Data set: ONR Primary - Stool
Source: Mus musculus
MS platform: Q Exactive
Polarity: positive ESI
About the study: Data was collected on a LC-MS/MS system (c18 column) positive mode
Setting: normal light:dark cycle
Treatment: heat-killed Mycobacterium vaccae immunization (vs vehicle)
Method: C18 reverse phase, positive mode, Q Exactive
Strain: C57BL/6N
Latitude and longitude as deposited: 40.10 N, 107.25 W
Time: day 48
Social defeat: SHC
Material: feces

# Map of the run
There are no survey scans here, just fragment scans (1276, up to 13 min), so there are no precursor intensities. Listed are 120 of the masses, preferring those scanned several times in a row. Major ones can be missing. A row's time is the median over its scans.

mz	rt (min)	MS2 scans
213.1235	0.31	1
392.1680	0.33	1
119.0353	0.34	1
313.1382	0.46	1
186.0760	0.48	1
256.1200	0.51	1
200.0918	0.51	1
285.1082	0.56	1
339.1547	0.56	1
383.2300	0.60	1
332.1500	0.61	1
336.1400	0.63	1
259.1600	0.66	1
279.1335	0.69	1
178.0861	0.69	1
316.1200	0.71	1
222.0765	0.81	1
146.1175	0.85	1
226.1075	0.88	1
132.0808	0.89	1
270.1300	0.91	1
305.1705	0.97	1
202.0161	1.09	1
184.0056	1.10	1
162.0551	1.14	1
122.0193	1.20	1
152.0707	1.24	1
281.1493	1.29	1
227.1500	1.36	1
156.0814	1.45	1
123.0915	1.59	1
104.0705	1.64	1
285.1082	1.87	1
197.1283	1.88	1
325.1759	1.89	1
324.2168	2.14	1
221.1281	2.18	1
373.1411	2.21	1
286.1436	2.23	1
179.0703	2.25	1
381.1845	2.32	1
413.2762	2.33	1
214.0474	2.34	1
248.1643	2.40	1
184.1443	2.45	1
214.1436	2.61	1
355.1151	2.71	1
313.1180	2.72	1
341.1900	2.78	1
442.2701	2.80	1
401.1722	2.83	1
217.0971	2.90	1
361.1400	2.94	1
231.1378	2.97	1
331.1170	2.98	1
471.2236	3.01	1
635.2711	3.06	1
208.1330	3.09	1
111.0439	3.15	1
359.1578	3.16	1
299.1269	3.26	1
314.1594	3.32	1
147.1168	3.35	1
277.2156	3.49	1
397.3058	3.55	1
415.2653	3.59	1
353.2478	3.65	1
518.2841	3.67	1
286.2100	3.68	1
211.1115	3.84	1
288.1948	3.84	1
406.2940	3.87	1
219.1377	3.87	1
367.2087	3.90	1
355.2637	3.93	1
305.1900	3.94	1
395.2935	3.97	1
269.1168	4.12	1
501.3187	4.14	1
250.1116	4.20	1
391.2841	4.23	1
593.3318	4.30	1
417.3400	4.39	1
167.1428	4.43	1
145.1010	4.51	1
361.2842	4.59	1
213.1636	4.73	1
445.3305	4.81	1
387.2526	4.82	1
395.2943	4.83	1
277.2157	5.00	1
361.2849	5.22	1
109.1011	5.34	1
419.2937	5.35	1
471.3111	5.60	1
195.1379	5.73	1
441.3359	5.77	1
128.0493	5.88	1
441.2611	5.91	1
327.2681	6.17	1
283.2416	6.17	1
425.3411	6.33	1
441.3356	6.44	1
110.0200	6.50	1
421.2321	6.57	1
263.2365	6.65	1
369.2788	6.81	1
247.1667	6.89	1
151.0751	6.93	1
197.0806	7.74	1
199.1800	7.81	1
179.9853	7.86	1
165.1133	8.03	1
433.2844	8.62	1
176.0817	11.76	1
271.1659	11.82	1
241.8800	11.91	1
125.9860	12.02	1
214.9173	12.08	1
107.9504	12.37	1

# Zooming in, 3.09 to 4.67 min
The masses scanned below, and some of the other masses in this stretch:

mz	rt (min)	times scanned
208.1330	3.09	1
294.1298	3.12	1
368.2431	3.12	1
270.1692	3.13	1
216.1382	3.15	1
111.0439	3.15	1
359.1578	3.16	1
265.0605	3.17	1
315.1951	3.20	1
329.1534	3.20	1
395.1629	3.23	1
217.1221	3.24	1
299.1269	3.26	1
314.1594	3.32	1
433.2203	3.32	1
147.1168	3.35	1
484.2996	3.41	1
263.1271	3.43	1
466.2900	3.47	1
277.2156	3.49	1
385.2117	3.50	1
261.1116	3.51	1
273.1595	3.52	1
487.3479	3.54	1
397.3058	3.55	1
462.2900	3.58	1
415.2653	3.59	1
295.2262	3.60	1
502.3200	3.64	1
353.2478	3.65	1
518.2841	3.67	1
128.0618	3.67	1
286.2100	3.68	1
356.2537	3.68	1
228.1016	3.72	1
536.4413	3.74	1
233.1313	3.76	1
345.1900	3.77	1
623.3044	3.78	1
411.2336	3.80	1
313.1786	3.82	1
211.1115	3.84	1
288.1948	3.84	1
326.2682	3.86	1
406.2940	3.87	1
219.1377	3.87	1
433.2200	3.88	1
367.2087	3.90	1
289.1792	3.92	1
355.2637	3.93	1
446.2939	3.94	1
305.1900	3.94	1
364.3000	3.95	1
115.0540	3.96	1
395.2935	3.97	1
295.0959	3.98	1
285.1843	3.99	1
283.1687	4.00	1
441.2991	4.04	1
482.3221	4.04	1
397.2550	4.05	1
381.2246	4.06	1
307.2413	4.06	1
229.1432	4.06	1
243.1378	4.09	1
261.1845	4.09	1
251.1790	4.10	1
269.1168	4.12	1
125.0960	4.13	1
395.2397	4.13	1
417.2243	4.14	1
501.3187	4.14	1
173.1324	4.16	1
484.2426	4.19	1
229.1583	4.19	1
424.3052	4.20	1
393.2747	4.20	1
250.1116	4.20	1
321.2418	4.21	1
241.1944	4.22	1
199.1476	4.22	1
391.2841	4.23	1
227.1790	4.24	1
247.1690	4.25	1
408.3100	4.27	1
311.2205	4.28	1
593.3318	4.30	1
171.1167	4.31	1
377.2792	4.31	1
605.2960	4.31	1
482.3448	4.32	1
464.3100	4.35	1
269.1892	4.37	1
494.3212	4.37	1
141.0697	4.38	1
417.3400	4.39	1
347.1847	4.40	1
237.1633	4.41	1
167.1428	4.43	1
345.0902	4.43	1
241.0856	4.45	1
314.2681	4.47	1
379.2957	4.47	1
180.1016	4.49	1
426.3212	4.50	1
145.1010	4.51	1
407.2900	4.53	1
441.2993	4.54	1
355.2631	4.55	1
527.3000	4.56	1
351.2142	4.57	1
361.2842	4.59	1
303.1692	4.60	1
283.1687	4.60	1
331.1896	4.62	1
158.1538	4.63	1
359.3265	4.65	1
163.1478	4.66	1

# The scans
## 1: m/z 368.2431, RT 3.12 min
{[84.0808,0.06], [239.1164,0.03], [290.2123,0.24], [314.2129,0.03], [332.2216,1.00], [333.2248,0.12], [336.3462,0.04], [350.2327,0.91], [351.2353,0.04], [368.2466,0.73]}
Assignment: Precursor loses H2O to 350.2327, 2 H2O to 332.2216. Ranked ion formulas (unconfirmed): C20H34NO5+ 0.96. Top candidate: [M+H]+ of C20H33NO5. If C20H34NO5+: fragments: 350.2327 C20H32NO4+, 332.2216 C20H30NO3+, 290.2123 C18H28NO2+, 84.0808 C5H10N+. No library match.

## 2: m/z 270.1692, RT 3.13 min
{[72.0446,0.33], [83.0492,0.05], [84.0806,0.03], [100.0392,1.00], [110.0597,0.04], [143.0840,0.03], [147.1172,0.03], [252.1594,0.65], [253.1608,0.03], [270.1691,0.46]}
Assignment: Ion C14H24NO4+, likely [M+H]+ of C14H23NO4; structure open. (p = 0.71).
Peak formulas, by exact mass: 270.1691 C14H24NO4+ (precursor); 252.1594 C14H22NO3+ (H2O lost); 110.0597 C6H8NO+; 100.0392 C4H6NO2+; 83.0492 C5H7O+; 72.0446 C3H6NO+

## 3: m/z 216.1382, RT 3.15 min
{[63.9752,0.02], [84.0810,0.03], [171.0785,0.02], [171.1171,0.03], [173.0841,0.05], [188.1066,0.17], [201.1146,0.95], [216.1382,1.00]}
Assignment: The ion is C14H18NO+. (p = 0.93).
Peak formulas, by exact mass: 216.1382 C14H18NO+ (precursor); 201.1146 C13H15NO+•; 188.1066 C12H14NO+ (C2H4 lost)

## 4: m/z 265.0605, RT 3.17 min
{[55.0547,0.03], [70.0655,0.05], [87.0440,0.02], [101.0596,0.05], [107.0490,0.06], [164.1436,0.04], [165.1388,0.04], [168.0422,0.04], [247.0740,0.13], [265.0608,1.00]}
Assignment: By mass alone: 107.0490 C7H7O+, 101.0596 C5H9O2+, 87.0440 C4H7O2+, 70.0655 C4H8N+, 55.0547 C4H7+. Formula: undetermined. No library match.

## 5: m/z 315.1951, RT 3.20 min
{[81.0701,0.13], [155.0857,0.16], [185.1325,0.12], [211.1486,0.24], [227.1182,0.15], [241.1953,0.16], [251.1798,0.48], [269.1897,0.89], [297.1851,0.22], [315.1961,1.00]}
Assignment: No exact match. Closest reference: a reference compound, CC1(C(=O)O)CCCC2(C)C1CCC13CC(CCC21)C1(CO)OC31 ([M+H-H2O]+ 317.2111), shifted by -2.0157 (-H2). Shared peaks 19, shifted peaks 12. Ion formula C20H27O3+. The link is tentative.
Peak formulas, by exact mass: 315.1961 C20H27O3+ (precursor); 297.1851 C20H25O2+ (H2O lost); 269.1897 C19H25O+ (CH2O2 lost); 251.1798 C19H23+ (CH2O2 + H2O lost); 241.1953 C18H25+ (C2H2O3 lost); 211.1486 C16H19+; 185.1325 C14H17+; 155.0857 C12H11+; 81.0701 C6H9+

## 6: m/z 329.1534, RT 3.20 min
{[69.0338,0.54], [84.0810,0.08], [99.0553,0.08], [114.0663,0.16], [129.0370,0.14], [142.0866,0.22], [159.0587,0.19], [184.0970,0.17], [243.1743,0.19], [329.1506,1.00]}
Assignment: By mass alone: 142.0866 C7H12NO2+, 114.0663 C4H8N3O+, 99.0553 C4H7N2O+, 84.0810 C5H10N+, 69.0338 C4H5O+. Formula: undetermined. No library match.

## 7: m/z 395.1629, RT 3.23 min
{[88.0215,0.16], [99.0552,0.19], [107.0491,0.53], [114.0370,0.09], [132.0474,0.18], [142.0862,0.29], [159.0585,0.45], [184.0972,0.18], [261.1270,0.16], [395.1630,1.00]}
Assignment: The ion is C19H27N2O5S+. (p = 0.91).
Peak formulas, by exact mass: 395.1630 C19H27N2O5S+ (precursor); 261.1270 C11H21N2O3S+; 184.0972 C9H14NO3+; 159.0585 C6H11N2OS+; 142.0862 C7H12NO2+; 132.0474 C5H10NOS+; 114.0370 C5H8NS+; 107.0491 C7H7O+; 99.0552 C4H7N2O+; 88.0215 C3H6NS+

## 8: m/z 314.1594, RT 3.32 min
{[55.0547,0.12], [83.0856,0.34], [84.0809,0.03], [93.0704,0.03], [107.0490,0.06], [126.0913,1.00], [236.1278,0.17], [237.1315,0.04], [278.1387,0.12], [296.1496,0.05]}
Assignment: The ion is C15H24NO6+. (p = 0.97). Likely class: Carboxylic acids and derivatives.
Peak formulas, by exact mass: 296.1496 C15H22NO5+ (H2O lost); 278.1387 C15H20NO4+ (2 H2O lost); 236.1278 C13H18NO3+ (C2H6O3 lost); 126.0913 C7H12NO+; 107.0490 C7H7O+; 83.0856 C6H11+; 55.0547 C4H7+

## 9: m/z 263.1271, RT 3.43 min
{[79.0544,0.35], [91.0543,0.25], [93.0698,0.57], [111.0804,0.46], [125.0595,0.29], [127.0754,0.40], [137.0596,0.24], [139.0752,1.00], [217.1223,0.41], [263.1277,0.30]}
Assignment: The ion is C15H19O4+. (p = 1.00).
Peak formulas, by exact mass: 263.1277 C15H19O4+ (precursor); 217.1223 C14H17O2+ (CH2O2 lost); 139.0752 C8H11O2+; 137.0596 C8H9O2+; 127.0754 C7H11O2+; 125.0595 C7H9O2+; 111.0804 C7H11O+; 93.0698 C7H9+; 91.0543 C7H7+; 79.0544 C6H7+

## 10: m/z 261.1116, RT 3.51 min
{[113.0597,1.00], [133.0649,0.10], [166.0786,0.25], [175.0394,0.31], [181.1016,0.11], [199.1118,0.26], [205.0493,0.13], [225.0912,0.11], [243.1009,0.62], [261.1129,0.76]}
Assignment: Formula only (level 4): ion C15H17O4+; adduct uncertain.
Peak formulas, by exact mass: 261.1129 C15H17O4+ (precursor); 243.1009 C15H15O3+ (H2O lost); 225.0912 C15H13O2+ (2 H2O lost); 205.0493 C11H9O4+ (C4H8 lost); 199.1118 C14H15O+ (CH2O3 lost); 181.1016 C14H13+ (CH4O4 lost); 175.0394 C10H7O3+ (C5H10O lost); 166.0786 C13H10+•; 133.0649 C9H9O+; 113.0597 C6H9O2+

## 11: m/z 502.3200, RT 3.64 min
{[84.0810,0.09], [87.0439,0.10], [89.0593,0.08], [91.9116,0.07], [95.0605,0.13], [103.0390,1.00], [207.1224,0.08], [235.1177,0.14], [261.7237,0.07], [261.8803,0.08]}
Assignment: Ion C22H48NO11+, likely [M+NH4]+ of C22H44O11; structure open. (p = 0.93).
Peak formulas, by exact mass: 235.1177 C10H19O6+; 207.1224 C9H19O5+; 103.0390 C4H7O3+; 89.0593 C4H9O2+; 87.0439 C4H7O2+
Ranked candidates for C22H44O11 [M+NH4]+: CC(C)(C)OC(=O)COCCOCCOCCOCCOCCOCCOCCOCCO: 0.34; COCCOCCOCCOCCOCCOCCOCCOCCOCC(=O)OC(C)C (in silico): 0.06; other: 0.60

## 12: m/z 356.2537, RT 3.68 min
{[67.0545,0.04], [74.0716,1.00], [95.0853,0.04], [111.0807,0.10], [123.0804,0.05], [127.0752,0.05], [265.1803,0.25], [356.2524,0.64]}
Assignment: Ion C18H34N3O4+, likely [M+H]+ of C18H33N3O4; structure open. (p = 0.91).
Peak formulas, by exact mass: 356.2524 C18H34N3O4+ (precursor); 265.1803 C16H25O3+ (C2H9N3O lost); 127.0752 C7H11O2+; 123.0804 C8H11O+; 111.0807 C7H11O+

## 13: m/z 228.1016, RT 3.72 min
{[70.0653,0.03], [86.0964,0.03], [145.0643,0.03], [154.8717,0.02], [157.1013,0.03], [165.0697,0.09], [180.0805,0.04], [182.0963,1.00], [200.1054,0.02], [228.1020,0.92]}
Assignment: The ion is C14H14NO2+. (p = 1.00).
Peak formulas, by exact mass: 228.1020 C14H14NO2+ (precursor); 182.0963 C13H12N+ (CH2O2 lost); 180.0805 C13H10N+ (CH4O2 lost); 165.0697 C13H9+ (CH5NO2 lost)

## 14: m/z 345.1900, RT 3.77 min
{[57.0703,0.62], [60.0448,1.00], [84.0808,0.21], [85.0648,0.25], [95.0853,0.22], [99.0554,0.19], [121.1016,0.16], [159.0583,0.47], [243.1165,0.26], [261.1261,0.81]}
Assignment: By mass alone: 121.1016 C9H13+, 99.0554 C4H7N2O+, 95.0853 C7H11+, 85.0648 C5H9O+, 84.0808 C5H10N+, 60.0448 C2H6NO+, 57.0703 C4H9+. Formula: undetermined. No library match.

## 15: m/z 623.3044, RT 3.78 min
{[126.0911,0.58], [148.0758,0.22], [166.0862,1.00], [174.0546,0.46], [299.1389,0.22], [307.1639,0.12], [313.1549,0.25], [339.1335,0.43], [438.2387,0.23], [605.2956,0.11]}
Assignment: Ion C33H43N4O8+, likely [M+H]+ of C33H42N4O8; structure open. (p = 0.91).
Peak formulas, by exact mass: 605.2956 C33H41N4O7+ (H2O lost); 438.2387 C25H32N3O4+; 339.1335 C19H19N2O4+; 313.1549 C18H21N2O3+; 307.1639 C16H23N2O4+; 299.1389 C17H19N2O3+; 174.0546 C10H8NO2+; 166.0862 C9H12NO2+; 148.0758 C9H10NO+; 126.0911 C7H12NO+

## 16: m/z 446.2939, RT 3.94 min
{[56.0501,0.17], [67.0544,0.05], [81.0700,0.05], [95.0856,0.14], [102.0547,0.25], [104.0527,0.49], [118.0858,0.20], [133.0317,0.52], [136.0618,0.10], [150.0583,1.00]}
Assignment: Ion C23H44NO5S+, likely [M+H]+ of C23H43NO5S; structure open. (p = 0.92).
Peak formulas, by exact mass: 150.0583 C5H12NO2S+; 133.0317 C5H9O2S+; 118.0858 C5H12NO2+; 104.0527 C4H10NS+; 102.0547 C4H8NO2+; 95.0856 C7H11+; 81.0700 C6H9+; 67.0544 C5H7+; 56.0501 C3H6N+

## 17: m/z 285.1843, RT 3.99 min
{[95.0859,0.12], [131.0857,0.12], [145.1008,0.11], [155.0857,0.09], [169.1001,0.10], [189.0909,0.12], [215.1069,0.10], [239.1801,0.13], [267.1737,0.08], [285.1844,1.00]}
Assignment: The ion is C19H25O2+. (p = 0.99).
Peak formulas, by exact mass: 285.1844 C19H25O2+ (precursor); 267.1737 C19H23O+ (H2O lost); 239.1801 C18H23+ (CH2O2 lost); 215.1069 C14H15O2+ (C5H10 lost); 189.0909 C12H13O2+ (C7H12 lost); 155.0857 C12H11+; 145.1008 C11H13+; 131.0857 C10H11+; 95.0859 C7H11+

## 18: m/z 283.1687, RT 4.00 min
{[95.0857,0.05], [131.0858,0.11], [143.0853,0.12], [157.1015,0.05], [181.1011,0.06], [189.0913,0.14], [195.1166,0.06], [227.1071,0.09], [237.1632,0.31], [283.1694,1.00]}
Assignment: The ion is C19H23O2+. Possibly formed in the source. (p = 0.90).
Peak formulas, by exact mass: 283.1694 C19H23O2+ (precursor); 237.1632 C18H21+ (CH2O2 lost); 227.1071 C15H15O2+ (C4H8 lost); 195.1166 C15H15+ (C4H8O2 lost); 189.0913 C12H13O2+ (C7H10 lost); 181.1011 C14H13+; 157.1015 C12H13+; 143.0853 C11H11+; 131.0858 C10H11+; 95.0857 C7H11+

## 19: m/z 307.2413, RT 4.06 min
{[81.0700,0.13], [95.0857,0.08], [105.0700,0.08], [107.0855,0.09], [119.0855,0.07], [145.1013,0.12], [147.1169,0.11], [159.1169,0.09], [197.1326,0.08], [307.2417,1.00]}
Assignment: The ion is C23H31+. Possibly formed in the source. (p = 0.93).
Peak formulas, by exact mass: 307.2417 C23H31+ (precursor); 197.1326 C15H17+; 159.1169 C12H15+; 147.1169 C11H15+; 145.1013 C11H13+; 119.0855 C9H11+; 107.0855 C8H11+; 105.0700 C8H9+; 95.0857 C7H11+; 81.0700 C6H9+

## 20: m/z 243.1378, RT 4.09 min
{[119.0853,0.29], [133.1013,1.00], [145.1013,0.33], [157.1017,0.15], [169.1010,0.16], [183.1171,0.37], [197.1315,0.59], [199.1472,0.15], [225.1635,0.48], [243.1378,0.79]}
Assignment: The ion is C16H19O2+. (p = 0.92).
Peak formulas, by exact mass: 243.1378 C16H19O2+ (precursor); 199.1472 C15H19+ (CO2 lost); 197.1315 C15H17+ (CH2O2 lost); 183.1171 C14H15+ (C2H4O2 lost); 169.1010 C13H13+ (C3H6O2 lost); 157.1017 C12H13+ (C4H6O2 lost); 145.1013 C11H13+ (C5H6O2 lost); 133.1013 C10H13+; 119.0853 C9H11+

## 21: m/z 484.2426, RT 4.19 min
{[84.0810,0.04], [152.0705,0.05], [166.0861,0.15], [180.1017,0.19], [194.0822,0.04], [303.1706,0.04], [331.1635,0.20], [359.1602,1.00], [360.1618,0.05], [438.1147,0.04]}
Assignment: Ion C26H34N3O6+, likely [M+H]+ of C26H33N3O6; structure open. (p = 0.93).
Peak formulas, by exact mass: 359.1602 C19H23N2O5+; 303.1706 C17H23N2O3+; 180.1017 C10H14NO2+; 166.0861 C9H12NO2+; 152.0705 C8H10NO2+; 84.0810 C5H10N+

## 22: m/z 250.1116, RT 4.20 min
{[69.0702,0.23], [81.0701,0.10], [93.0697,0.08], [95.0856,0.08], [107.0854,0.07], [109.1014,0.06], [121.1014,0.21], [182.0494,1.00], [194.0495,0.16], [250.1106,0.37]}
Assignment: Ion C11H16N5S+, likely [M+H]+ of C11H15N5S; structure open. (p = 0.94).
Peak formulas, by exact mass: 250.1106 C11H16N5S+ (precursor); 194.0495 C7H8N5S+ (C4H8 lost); 182.0494 C6H8N5S+ (C5H8 lost); 109.1014 C8H13+; 107.0854 C8H11+; 95.0856 C7H11+; 93.0697 C7H9+; 81.0701 C6H9+; 69.0702 C5H9+
Ranked candidates for C11H15N5S [M+H]+: N-(3-methylbut-2-enyl)-2-methylsulfanyl-7H-purin-6-amine, CSc1nc(NCC=C(C)C)c2[nH]cnc2n1: 0.52; other: 0.48

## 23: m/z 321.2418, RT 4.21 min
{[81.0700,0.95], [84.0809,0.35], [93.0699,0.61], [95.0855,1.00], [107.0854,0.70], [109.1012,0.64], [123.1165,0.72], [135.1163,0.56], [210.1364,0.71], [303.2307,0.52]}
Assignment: Precursor loses H2O to 303.2307. By mass alone: 135.1163 C10H15+, 123.1165 C9H15+, 109.1012 C8H13+, 107.0854 C8H11+, 95.0855 C7H11+, 93.0699 C7H9+, 84.0809 C5H10N+, 81.0700 C6H9+. Formula: undetermined. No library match.

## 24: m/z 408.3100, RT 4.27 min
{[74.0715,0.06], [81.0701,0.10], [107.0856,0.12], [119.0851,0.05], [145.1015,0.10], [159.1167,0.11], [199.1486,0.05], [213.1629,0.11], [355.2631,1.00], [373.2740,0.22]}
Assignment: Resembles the [M+NH4]+ spectrum of ChenoDeoxyCholic acid (CC(CCC(=O)O)C1CCC2C3C(O)CC4CC(O)CCC4(C)C3CCC12C, m/z 410.3265); the precursor differs by -H2. (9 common, 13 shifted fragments) So [M+NH4]+ of C24H38O4. Treat the relationship as a lead only.
Peak formulas, by exact mass: 373.2740 C24H37O3+ (H2O + NH3 lost); 355.2631 C24H35O2+ (2 H2O + NH3 lost); 213.1629 C16H21+; 199.1486 C15H19+; 159.1167 C12H15+; 145.1015 C11H13+; 119.0851 C9H11+; 107.0856 C8H11+; 81.0701 C6H9+

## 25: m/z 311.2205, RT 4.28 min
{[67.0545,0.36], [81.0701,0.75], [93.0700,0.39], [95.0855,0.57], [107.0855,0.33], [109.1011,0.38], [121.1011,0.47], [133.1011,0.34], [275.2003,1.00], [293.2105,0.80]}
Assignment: The ion is C18H31O4+. (p = 1.00). Likely class: Fatty Acyls.
Peak formulas, by exact mass: 293.2105 C18H29O3+ (H2O lost); 275.2003 C18H27O2+ (2 H2O lost); 133.1011 C10H13+; 121.1011 C9H13+; 109.1011 C8H13+; 107.0855 C8H11+; 95.0855 C7H11+; 93.0700 C7H9+; 81.0701 C6H9+; 67.0545 C5H7+

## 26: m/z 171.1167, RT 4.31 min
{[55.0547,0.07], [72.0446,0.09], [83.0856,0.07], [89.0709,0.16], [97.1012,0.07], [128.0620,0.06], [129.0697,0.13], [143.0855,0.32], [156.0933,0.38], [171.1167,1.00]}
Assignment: The ion is C13H15+. (p = 0.98).
Peak formulas, by exact mass: 171.1167 C13H15+ (precursor); 156.0933 C12H12+•; 143.0855 C11H11+ (C2H4 lost); 129.0697 C10H9+ (C3H6 lost); 128.0620 C10H8+•; 83.0856 C6H11+ (C7H4 lost); 55.0547 C4H7+

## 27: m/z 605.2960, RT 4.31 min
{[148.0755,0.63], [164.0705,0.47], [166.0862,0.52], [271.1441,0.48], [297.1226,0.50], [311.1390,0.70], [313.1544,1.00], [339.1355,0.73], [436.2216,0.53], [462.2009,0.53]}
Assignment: Ion C33H41N4O7+, likely [M+H]+ of C33H40N4O7; structure open. (p = 0.96).
Peak formulas, by exact mass: 462.2009 C26H28N3O5+; 436.2216 C25H30N3O4+; 339.1355 C22H17N3O+•; 313.1544 C18H21N2O3+; 311.1390 C18H19N2O3+; 297.1226 C17H17N2O3+; 271.1441 C16H19N2O2+; 166.0862 C9H12NO2+; 164.0705 C9H10NO2+; 148.0755 C9H10NO+

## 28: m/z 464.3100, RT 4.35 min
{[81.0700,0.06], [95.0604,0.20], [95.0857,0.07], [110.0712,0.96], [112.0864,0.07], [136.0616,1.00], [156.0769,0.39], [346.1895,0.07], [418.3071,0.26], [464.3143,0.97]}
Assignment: By mass alone: 156.0769 C6H10N3O2+, 136.0616 C5H6N5+, 112.0864 C5H10N3+, 110.0712 C5H8N3+, 95.0857 C7H11+, 95.0604 C5H7N2+, 81.0700 C6H9+. Formula: undetermined. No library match.

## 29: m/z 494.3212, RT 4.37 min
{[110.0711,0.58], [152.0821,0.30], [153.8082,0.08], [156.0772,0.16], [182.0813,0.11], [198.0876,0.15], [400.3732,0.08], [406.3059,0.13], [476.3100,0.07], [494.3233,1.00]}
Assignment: Ion C26H44N3O6+, likely [M+H]+ of C26H43N3O6; structure open. (p = 0.89).
Peak formulas, by exact mass: 494.3233 C26H44N3O6+ (precursor); 476.3100 C26H42N3O5+ (H2O lost); 406.3059 C23H40N3O3+ (C3H4O3 lost); 198.0876 C8H12N3O3+; 182.0813 C9H12NO3+; 156.0772 C6H10N3O2+; 152.0821 C7H10N3O+; 110.0711 C5H8N3+
Ranked candidates for C26H43N3O6 [M+H]+: CC(=O)N(C(=O)CCCCCCCCCCCCCCCCC(=O)O)C(Cc1cnc[nH]1)C(=O)O (in silico): 0.17; other: 0.83

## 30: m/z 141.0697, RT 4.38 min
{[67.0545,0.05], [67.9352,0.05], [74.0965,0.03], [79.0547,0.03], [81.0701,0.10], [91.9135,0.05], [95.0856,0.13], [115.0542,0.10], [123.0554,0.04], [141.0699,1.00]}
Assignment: The ion is C11H9+.

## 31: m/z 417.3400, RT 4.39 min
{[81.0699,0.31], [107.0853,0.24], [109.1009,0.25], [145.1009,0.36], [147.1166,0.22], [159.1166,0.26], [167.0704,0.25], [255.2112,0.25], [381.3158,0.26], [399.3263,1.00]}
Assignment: By mass alone: 159.1166 C12H15+, 147.1166 C11H15+, 145.1009 C11H13+, 109.1009 C8H13+, 107.0853 C8H11+, 81.0699 C6H9+. Formula: undetermined. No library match.

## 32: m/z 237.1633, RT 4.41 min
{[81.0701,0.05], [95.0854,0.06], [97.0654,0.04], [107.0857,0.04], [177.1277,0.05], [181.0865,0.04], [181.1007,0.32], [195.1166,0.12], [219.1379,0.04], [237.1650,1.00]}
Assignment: Ion formula probably C18H21+. (p = 0.52).
Peak formulas, by exact mass: 237.1650 C18H21+ (precursor); 195.1166 C15H15+ (C3H6 lost); 181.1007 C14H13+ (C4H8 lost); 107.0857 C8H11+; 95.0854 C7H11+; 81.0701 C6H9+

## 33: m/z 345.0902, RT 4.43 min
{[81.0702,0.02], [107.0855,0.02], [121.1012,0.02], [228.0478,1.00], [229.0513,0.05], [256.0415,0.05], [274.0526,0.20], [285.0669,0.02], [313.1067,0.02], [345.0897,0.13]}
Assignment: Ranked ion formulas (unconfirmed): C17H17N2O4S+ 0.90. Top candidate: [M+H]+ of C17H16N2O4S. If C17H17N2O4S+: assigned product ions: 274.0526 C14H12NO3S+, 256.0415 C14H10NO2S+, 228.0478 C13H10NOS+. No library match.

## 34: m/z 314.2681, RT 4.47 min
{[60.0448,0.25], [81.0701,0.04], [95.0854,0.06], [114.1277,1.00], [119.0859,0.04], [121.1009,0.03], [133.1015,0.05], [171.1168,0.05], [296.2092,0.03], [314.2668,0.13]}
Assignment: Ion formula probably C18H36NO3+. (p = 0.90).
Peak formulas, by exact mass: 314.2668 C18H36NO3+ (precursor); 171.1168 C13H15+; 133.1015 C10H13+; 119.0859 C9H11+; 114.1277 C7H16N+; 95.0854 C7H11+; 60.0448 C2H6NO+

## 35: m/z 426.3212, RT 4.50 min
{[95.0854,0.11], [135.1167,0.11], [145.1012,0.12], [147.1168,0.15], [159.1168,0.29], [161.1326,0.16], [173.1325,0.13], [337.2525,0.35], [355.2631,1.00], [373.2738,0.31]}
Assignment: Likely Muricholic acid, CC(CCC(=O)O)C1CCC2C3C(O)C(O)C4CC(O)CCC4(C)C3CCC12C (C24H40O5, [M+NH4]+). (p = 0.73).
Peak formulas, by exact mass: 373.2738 C24H37O3+ (2 H2O + NH3 lost); 355.2631 C24H35O2+; 337.2525 C24H33O+; 173.1325 C13H17+; 161.1326 C12H17+; 159.1168 C12H15+; 147.1168 C11H15+; 145.1012 C11H13+; 135.1167 C10H15+; 95.0854 C7H11+
Ranked candidates for C24H40O5 [M+NH4]+: Muricholic acid, CC(CCC(=O)O)C1CCC2C3C(O)C(O)C4CC(O)CCC4(C)C3CCC12C: 0.73; CC(CCC(=O)O)C1CCC2C3C(O)CC4CC(O)CCC4(C)C3C(O)CC12C: 0.05; other: 0.22

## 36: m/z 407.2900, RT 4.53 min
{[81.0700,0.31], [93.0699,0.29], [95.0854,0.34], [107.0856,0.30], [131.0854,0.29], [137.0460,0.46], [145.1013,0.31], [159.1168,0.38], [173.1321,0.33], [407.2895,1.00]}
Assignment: By mass alone: 173.1321 C13H17+, 159.1168 C12H15+, 145.1013 C11H13+, 137.0460 C5H5N4O+, 131.0854 C10H11+, 107.0856 C8H11+, 95.0854 C7H11+, 93.0699 C7H9+, 81.0700 C6H9+. Formula: undetermined. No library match.

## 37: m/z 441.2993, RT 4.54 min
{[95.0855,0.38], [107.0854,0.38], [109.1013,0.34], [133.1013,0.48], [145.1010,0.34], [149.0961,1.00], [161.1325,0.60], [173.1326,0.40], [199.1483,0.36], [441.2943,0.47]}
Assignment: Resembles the [M+H]+ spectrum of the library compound (COC(=O)C1(C)CCC2(C)CCC3(C)C(=C2C1)CC(=O)C1C2(C)CCC(=O)C(C)(C)C2CCC13C, m/z 483.3469); the precursor differs by -C3H6. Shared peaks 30, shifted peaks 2. Likely C28H40O4, observed as [M+H]+. The scaffold is a hypothesis.
Peak formulas, by exact mass: 199.1483 C15H19+; 173.1326 C13H17+; 161.1325 C12H17+; 149.0961 C10H13O+; 145.1010 C11H13+; 133.1013 C10H13+; 109.1013 C8H13+; 107.0854 C8H11+; 95.0855 C7H11+

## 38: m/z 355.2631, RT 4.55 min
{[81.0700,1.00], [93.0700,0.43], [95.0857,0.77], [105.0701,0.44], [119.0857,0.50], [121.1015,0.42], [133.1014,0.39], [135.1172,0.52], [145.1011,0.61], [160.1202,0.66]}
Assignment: By mass alone: 145.1011 C11H13+, 135.1172 C10H15+, 133.1014 C10H13+, 121.1015 C9H13+, 119.0857 C9H11+, 105.0701 C8H9+, 95.0857 C7H11+, 93.0700 C7H9+, 81.0700 C6H9+. Formula: undetermined. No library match.

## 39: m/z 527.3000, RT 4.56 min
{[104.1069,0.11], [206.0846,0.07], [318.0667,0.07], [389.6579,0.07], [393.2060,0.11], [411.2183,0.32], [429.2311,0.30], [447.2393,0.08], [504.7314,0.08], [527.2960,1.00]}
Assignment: By mass alone: 104.1069 C5H14NO+. Formula: undetermined. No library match.

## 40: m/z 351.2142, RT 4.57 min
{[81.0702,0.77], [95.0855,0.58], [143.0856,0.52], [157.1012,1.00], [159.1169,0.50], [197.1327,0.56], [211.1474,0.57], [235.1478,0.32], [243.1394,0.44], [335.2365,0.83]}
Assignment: Ion formula probably C20H31O5+. (p = 0.64).
Peak formulas, by exact mass: 235.1478 C18H19+; 159.1169 C12H15+; 157.1012 C12H13+; 143.0856 C11H11+; 95.0855 C7H11+; 81.0702 C6H9+

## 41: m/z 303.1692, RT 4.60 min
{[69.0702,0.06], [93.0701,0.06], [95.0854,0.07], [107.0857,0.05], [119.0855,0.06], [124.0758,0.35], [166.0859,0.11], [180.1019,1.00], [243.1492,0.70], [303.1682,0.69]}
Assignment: Precursor loses C2H4O2 to 243.1492. Ranked ion formulas (unconfirmed): C17H23N2O3+ 0.81. Top candidate: [M+H]+ of C17H22N2O3. If C17H23N2O3+: peaks explained: 243.1492 C15H19N2O+, 180.1019 C10H14NO2+, 166.0859 C9H12NO2+, 124.0758 C7H10NO+, 119.0855 C9H11+, 107.0857 C8H11+, 95.0854 C7H11+, 93.0701 C7H9+, 69.0702 C5H9+. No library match.

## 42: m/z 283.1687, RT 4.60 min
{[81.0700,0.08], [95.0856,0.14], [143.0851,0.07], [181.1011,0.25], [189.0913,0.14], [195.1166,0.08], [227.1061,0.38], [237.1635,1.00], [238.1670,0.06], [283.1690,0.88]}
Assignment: The ion is C19H23O2+. (p = 0.90).
Peak formulas, by exact mass: 283.1690 C19H23O2+ (precursor); 237.1635 C18H21+ (CH2O2 lost); 227.1061 C15H15O2+ (C4H8 lost); 195.1166 C15H15+ (C4H8O2 lost); 189.0913 C12H13O2+ (C7H10 lost); 181.1011 C14H13+; 143.0851 C11H11+; 95.0856 C7H11+; 81.0700 C6H9+

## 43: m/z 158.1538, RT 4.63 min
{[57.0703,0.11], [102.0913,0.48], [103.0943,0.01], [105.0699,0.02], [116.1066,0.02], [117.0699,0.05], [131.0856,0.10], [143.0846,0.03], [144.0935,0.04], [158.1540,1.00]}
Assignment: Ion C9H20NO+, likely [M+H]+ of C9H19NO; structure open. A better scan would help confirm this. (p = 0.92).
Peak formulas, by exact mass: 158.1540 C9H20NO+ (precursor); 102.0913 C5H12NO+ (C4H8 lost); 57.0703 C4H9+

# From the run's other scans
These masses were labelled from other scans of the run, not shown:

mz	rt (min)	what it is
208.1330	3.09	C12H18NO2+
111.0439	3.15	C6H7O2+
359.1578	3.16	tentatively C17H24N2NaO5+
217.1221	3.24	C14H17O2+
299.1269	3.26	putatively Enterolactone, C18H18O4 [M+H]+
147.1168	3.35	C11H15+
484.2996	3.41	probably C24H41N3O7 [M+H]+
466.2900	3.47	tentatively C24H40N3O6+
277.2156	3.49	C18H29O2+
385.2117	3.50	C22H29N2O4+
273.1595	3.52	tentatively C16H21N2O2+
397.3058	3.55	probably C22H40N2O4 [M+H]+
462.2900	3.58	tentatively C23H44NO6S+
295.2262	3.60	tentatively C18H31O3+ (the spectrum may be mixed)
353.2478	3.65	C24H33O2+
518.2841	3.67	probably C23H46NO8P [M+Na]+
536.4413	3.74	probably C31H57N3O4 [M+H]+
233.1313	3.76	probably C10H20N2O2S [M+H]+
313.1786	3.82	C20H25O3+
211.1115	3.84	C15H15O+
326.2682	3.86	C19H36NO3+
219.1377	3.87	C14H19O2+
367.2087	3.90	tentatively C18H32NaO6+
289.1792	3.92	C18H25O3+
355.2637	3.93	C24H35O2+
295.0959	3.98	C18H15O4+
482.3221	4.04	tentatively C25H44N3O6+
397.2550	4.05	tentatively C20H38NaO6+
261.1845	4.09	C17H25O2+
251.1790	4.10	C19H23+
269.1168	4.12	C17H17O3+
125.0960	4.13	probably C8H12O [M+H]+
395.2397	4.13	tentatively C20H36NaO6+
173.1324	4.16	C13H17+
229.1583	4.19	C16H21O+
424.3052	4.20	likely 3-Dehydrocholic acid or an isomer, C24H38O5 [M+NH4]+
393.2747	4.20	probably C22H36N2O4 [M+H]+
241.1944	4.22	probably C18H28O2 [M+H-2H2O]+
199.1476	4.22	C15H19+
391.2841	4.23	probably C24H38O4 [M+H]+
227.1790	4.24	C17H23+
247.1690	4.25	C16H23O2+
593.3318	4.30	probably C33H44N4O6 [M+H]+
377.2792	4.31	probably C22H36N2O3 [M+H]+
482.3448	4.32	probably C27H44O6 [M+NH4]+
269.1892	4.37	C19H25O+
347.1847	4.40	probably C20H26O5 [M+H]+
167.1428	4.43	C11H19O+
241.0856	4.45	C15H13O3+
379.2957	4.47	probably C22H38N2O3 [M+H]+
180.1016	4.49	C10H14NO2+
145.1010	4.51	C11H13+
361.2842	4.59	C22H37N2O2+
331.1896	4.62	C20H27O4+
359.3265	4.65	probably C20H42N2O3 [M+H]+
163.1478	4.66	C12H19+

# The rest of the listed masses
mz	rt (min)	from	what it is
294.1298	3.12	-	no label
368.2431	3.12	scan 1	no label
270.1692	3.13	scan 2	probably C14H23NO4 [M+H]+
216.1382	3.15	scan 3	C14H18NO+
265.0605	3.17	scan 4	no label
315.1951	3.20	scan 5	C20H27O3+
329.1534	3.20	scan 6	no label
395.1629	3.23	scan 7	C19H27N2O5S+
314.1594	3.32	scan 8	C15H24NO6+
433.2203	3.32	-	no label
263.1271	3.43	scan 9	C15H19O4+
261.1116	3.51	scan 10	C15H17O4+
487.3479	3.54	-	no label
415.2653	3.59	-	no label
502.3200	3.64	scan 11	probably C22H44O11 [M+NH4]+
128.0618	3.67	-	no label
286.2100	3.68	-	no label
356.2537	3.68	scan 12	probably C18H33N3O4 [M+H]+
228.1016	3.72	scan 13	C14H14NO2+
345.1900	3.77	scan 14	no label
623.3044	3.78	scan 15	probably C33H42N4O8 [M+H]+
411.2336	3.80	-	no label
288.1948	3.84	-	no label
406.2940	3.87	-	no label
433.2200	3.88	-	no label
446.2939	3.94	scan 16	probably C23H43NO5S [M+H]+
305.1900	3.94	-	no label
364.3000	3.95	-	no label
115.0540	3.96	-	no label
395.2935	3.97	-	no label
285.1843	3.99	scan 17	C19H25O2+
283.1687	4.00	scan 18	C19H23O2+
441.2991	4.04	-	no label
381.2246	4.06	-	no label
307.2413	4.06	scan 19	probably C23H31+
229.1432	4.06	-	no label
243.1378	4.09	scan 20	C16H19O2+
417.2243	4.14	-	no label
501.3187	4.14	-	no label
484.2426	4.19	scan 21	probably C26H33N3O6 [M+H]+
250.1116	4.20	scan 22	probably C11H15N5S [M+H]+
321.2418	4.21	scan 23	no label
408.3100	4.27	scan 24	probably C24H38O4 [M+NH4]+
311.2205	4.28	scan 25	C18H31O4+
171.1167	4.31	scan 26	C13H15+
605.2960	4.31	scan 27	probably C33H40N4O7 [M+H]+
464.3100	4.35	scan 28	no label
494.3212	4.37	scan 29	probably C26H43N3O6 [M+H]+
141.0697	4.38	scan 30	probably C11H9+
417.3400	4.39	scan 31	no label
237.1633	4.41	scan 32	tentatively C18H21+
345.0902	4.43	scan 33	no label
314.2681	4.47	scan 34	tentatively C18H36NO3+
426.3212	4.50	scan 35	likely Muricholic acid, C24H40O5 [M+NH4]+
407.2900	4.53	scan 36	no label
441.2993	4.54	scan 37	probably C28H40O4 [M+H]+
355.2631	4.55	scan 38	no label
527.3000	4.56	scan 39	no label
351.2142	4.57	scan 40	tentatively C20H31O5+
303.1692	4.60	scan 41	no label
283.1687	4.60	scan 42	C19H23O2+
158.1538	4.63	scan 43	probably C9H19NO [M+H]+